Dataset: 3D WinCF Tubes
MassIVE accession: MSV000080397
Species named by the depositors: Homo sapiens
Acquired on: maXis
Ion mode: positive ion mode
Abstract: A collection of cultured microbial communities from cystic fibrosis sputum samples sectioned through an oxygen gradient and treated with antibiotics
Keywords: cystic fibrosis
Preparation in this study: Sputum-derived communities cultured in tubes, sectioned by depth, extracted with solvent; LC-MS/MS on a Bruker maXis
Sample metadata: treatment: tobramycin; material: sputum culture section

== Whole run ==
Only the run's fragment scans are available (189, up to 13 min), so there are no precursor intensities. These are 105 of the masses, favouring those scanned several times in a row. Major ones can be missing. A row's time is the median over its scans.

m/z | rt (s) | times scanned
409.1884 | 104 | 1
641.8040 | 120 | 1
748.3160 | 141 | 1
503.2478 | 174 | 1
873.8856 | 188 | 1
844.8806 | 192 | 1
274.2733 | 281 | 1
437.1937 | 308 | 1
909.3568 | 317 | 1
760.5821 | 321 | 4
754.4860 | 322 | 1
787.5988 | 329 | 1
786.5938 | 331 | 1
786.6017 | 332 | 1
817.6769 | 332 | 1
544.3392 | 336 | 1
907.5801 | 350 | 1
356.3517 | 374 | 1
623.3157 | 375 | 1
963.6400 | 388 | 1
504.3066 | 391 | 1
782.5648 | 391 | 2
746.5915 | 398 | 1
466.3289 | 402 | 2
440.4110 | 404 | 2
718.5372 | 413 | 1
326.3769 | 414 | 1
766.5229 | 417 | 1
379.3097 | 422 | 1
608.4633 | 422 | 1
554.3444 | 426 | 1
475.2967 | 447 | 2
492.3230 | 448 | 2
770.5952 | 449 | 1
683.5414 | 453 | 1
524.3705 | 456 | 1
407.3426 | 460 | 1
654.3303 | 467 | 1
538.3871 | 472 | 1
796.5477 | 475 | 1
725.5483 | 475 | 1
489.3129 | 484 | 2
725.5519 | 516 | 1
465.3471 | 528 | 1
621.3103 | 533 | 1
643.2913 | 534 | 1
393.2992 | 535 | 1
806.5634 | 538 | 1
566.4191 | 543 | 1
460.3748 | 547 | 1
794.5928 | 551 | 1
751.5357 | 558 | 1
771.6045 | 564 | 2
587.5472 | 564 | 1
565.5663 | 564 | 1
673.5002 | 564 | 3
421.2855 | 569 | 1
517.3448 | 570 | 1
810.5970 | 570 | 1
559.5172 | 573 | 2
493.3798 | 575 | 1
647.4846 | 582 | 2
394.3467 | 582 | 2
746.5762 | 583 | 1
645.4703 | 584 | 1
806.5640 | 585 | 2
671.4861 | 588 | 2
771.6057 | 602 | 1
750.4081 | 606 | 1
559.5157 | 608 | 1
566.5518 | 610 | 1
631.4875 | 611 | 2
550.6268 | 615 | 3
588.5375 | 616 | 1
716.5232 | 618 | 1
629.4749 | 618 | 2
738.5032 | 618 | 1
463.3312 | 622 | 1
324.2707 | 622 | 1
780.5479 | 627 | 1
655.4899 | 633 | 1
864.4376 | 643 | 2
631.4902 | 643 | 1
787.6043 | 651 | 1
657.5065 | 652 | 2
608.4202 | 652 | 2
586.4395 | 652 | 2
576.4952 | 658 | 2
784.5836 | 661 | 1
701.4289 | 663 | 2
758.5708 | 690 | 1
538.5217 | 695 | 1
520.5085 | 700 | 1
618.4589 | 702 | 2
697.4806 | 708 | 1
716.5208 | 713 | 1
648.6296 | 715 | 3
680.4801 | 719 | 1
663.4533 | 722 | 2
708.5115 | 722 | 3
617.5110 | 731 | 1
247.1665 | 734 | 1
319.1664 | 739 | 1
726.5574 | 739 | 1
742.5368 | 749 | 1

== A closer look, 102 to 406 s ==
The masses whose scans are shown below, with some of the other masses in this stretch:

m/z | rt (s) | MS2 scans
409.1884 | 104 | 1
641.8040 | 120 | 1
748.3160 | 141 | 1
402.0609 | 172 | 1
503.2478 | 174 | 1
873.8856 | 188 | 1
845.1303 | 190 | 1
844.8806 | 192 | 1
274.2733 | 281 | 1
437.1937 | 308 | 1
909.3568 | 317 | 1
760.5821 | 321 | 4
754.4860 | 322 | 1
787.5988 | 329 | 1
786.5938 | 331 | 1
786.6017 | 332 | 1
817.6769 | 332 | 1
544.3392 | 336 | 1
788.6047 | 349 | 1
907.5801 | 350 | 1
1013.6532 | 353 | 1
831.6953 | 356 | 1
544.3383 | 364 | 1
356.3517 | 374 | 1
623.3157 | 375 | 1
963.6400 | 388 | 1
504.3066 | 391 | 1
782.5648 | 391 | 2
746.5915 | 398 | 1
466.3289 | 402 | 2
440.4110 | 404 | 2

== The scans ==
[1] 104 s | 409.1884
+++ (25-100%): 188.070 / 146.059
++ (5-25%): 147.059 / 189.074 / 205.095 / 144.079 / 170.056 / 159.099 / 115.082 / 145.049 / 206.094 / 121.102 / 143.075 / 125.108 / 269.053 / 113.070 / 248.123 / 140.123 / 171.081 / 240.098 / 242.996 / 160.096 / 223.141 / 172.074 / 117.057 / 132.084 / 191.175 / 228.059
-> Best ion formula, uncertain: C22H25N4O4+. (p = 0.60)

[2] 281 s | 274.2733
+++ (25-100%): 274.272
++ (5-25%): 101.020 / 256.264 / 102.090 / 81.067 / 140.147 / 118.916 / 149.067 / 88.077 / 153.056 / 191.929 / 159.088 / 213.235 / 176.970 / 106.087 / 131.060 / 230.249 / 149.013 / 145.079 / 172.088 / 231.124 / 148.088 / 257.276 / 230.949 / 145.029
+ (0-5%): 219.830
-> Assigned ions: 256.264 C16H34NO+, 106.087 C4H12NO2+, 102.090 C5H12NO+. Best ion formula, uncertain: C16H36NO2+.

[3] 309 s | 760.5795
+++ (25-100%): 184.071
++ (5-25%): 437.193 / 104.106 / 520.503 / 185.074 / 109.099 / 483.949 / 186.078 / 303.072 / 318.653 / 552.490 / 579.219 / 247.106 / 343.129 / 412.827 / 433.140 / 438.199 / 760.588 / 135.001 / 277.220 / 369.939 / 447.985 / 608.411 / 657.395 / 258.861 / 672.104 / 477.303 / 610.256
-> Assigned product ions: 247.106 C11H20O4P+, 104.106 C5H14NO+. Best ion formula, uncertain: C42H83NO8P+.

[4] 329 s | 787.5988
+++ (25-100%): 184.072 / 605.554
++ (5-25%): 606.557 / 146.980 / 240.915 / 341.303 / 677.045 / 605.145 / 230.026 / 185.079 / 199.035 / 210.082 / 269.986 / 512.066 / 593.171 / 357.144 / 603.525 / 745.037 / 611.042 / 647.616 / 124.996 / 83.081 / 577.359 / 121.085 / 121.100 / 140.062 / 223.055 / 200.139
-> Best ion formula, uncertain: C44H85NO8P+. The selected precursor is its M+1 isotope peak.

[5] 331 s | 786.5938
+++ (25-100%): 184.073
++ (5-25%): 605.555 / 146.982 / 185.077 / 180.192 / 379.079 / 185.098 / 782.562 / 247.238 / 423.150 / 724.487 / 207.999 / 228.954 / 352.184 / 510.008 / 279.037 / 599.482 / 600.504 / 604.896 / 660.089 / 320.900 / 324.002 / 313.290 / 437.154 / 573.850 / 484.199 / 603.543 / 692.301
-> Best ion formula, uncertain: C44H85NO8P+. This scan alone may not settle the call. (p = 0.73)

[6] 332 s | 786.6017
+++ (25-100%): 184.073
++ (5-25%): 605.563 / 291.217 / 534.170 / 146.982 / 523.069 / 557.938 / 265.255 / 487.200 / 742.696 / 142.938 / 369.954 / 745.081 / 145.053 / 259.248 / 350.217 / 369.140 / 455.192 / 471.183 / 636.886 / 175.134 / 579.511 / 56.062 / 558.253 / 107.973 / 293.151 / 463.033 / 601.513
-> Fragments: 601.513 C39H69O4+, 579.511 C33H72O5P+, 291.217 C15H31O5+. Best ion formula, uncertain: C44H85NO8P+.

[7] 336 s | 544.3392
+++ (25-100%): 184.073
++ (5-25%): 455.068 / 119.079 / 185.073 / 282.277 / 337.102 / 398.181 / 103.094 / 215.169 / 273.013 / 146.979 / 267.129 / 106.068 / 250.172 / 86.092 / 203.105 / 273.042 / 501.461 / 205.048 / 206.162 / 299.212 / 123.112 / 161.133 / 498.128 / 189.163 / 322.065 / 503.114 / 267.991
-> Peaks explained: 282.277 C18H36NO+, 273.013 C10H10O7P+, 203.105 C13H15O2+, 189.163 C14H21+, 161.133 C12H17+. Ion C28H51NO7P+, likely [M+H]+ of C28H50NO7P; structure open. (p = 0.75) Likely class: Glycerophospholipids.

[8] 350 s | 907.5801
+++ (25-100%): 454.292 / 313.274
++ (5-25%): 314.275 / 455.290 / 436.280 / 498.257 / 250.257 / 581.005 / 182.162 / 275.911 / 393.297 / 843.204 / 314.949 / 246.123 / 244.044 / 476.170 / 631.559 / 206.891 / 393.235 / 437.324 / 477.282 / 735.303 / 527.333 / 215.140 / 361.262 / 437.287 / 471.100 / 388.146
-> Best ion formula, uncertain: C42H89N2O14P2+. (p = 0.58)

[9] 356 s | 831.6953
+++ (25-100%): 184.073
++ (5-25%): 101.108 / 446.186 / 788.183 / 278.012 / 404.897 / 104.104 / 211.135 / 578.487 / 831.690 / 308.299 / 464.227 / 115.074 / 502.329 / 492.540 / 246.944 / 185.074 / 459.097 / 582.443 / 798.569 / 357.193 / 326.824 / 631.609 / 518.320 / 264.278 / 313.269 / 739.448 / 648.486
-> Peaks explained: 582.443 C30H65NO7P+, 578.487 C32H69NO5P+, 115.074 C6H11O2+, 101.108 C5H13N2+. A weak lead: SM 42:0;O4, C47H97N2O8P, [M+H-H2O]+. (p = 0.65)

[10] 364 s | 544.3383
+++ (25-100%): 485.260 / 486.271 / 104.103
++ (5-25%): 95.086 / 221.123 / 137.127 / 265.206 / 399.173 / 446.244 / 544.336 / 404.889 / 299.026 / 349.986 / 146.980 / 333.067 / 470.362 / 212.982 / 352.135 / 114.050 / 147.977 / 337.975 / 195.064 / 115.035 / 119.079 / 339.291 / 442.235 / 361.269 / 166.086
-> Mass differences fit C3H9N to 485.260. Fragments: 485.260 C23H43NaO7P+, 442.235 C20H38NNaO6P+, 195.064 C10H11O4+, 147.977 CH4NNaO4P+, 115.035 C3H8NaO3+, 95.086 C7H11+. A weak lead: LPC 18:1, C26H52NO7P, [M+Na]+. (p = 0.58)

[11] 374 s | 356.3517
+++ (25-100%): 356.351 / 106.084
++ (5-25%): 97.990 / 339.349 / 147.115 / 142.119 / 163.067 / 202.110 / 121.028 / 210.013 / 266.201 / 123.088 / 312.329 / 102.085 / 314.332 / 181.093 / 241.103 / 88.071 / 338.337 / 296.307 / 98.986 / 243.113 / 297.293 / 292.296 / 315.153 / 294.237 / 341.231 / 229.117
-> Best ion formula, uncertain: C22H46NO2+.

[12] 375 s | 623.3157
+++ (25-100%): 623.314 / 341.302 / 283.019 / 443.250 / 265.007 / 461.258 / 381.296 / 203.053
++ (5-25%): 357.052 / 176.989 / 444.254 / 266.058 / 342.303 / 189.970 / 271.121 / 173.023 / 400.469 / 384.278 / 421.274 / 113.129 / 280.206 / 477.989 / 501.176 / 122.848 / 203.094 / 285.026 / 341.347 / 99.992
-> Mass differences fit C6H10O5 to 461.258, C6H12O6 to 443.250. Probably LPI 18:0, C27H53O12P, as [M+Na]+. (p = 0.75)

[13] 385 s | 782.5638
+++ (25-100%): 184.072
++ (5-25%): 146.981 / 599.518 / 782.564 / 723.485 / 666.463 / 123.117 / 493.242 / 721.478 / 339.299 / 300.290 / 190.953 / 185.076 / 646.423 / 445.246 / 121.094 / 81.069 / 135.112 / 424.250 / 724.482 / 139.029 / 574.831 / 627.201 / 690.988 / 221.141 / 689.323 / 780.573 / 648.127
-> Mass differences fit C3H9N to 723.485. Fragments: 666.463 C41H65NO4P+, 300.290 C18H38NO2+, 123.117 C9H15+, 81.069 C6H9+. A weak lead: PC 36:4, C44H80NO8P, [M+H]+. (p = 0.55)

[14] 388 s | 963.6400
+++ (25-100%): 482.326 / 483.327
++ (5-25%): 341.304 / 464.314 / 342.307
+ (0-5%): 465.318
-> Ion formula C46H97N2O14P2+; adduct and structure open. (p = 0.95) Likely class: Glycerophospholipids.

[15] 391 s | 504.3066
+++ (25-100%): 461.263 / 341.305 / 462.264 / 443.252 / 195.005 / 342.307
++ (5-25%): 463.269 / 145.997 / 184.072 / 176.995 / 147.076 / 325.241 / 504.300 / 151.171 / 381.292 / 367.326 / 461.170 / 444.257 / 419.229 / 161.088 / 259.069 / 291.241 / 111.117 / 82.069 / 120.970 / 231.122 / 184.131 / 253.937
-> Fragments: 461.263 C21H43NaO7P+, 443.252 C21H41NaO6P+, 341.305 C21H41O3+. A weak lead: LPE 18:0, C23H48NO7P, [M+Na]+. (p = 0.60)

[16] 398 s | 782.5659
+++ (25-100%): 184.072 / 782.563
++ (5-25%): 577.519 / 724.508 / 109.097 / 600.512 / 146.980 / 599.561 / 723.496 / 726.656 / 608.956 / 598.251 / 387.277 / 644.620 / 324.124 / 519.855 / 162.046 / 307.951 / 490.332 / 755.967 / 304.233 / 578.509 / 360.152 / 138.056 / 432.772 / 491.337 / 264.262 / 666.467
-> Fragments: 723.496 C41H72O8P+, 666.467 C41H65NO4P+, 577.519 C37H69O4+, 324.124 C19H18NO4+, 138.056 C7H8NO2+. Probably PC 36:4, C44H80NO8P, as [M+H]+. (p = 0.90)

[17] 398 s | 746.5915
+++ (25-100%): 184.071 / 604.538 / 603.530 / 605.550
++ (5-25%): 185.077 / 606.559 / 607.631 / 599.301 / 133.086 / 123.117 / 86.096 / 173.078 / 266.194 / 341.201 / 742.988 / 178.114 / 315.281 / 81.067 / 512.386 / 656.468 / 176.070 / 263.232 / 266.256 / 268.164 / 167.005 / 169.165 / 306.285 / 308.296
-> Small ions: 123.117 C9H15+, 86.096 C5H12N+. Formula: undetermined. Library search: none.

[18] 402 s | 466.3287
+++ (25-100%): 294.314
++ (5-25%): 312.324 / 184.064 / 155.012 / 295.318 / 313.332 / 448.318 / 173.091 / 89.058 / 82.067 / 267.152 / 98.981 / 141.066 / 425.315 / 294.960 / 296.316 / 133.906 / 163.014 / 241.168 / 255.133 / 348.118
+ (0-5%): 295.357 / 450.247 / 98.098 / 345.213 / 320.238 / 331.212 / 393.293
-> Assigned ions: 312.324 C20H42NO+, 294.314 C20H40N+. A weak lead: LPE O-18:1, C23H48NO6P, [M+H]+. (p = 0.58)

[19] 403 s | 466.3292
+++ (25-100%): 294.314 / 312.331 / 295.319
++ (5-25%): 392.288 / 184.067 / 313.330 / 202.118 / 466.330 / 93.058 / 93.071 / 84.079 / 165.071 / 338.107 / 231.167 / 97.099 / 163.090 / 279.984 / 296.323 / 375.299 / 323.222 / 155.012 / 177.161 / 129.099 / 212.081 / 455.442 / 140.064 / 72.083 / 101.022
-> Assigned product ions: 392.288 C20H43NO4P+, 375.299 C21H44O3P+, 294.314 C20H40N+, 93.071 C7H9+. Probably LPE O-18:1, C23H48NO6P, as [M+H]+. (p = 0.75)

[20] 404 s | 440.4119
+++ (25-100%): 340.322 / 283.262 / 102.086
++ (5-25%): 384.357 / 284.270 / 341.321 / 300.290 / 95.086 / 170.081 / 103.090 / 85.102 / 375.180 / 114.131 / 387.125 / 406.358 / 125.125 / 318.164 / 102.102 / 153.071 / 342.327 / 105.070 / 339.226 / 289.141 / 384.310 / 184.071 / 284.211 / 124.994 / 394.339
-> Best ion formula, uncertain: C27H54NO3+. This spectrum alone may not be enough to confirm it.

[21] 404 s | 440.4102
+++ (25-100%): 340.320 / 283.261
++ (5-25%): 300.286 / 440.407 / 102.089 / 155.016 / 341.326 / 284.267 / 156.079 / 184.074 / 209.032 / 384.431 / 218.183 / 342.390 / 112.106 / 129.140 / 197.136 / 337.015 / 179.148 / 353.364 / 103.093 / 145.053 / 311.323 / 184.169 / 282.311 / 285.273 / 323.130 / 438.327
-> Ranked ion formulas (unconfirmed): C27H54NO3+, score 0.74. If right, neutral C27H53NO3, [M+H]+. Assuming C27H54NO3+: fragment formulas: 340.320 C21H42NO2+, 300.286 C18H38NO2+, 283.261 C18H35O2+, 184.169 C11H22NO+. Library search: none.

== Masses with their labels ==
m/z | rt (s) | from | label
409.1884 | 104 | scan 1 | tentatively C22H25N4O4+
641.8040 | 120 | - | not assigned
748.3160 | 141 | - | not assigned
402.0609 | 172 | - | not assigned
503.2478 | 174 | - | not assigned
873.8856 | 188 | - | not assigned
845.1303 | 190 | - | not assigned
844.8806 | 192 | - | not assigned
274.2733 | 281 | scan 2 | tentatively C16H36NO2+
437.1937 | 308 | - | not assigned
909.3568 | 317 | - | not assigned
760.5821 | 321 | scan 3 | tentatively C42H83NO8P+
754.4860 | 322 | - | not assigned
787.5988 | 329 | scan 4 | perhaps an isotope peak of C44H85NO8P+
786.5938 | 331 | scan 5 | tentatively C44H85NO8P+
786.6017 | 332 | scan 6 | tentatively C44H85NO8P+
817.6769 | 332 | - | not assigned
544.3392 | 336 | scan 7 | probably C28H50NO7P [M+H]+
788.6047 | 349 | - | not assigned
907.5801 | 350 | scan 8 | tentatively C42H89N2O14P2+
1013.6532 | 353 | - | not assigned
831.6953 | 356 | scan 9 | tentatively SM 42:0;O4, C47H97N2O8P [M+H-H2O]+
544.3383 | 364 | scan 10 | tentatively LPC 18:1, C26H52NO7P [M+Na]+
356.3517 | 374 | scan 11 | tentatively C22H46NO2+
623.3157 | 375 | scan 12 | likely LPI 18:0, C27H53O12P [M+Na]+
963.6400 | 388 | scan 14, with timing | probably [2M+H]+ of the molecule that gives 504.3066 (tentatively LPE 18:0)
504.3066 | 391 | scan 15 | tentatively LPE 18:0, C23H48NO7P [M+Na]+
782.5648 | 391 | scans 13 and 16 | likely PC 36:4, C44H80NO8P [M+H]+
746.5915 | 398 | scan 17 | not assigned
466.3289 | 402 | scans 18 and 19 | likely LPE O-18:1, C23H48NO6P [M+H]+
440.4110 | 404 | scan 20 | tentatively C27H54NO3+

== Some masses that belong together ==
- At 391 s, 2 masses probably come from one molecule, tentatively LPE 18:0 (C23H48NO7P): 504.3066 [M+Na]+ and 963.6400 [2M+H]+.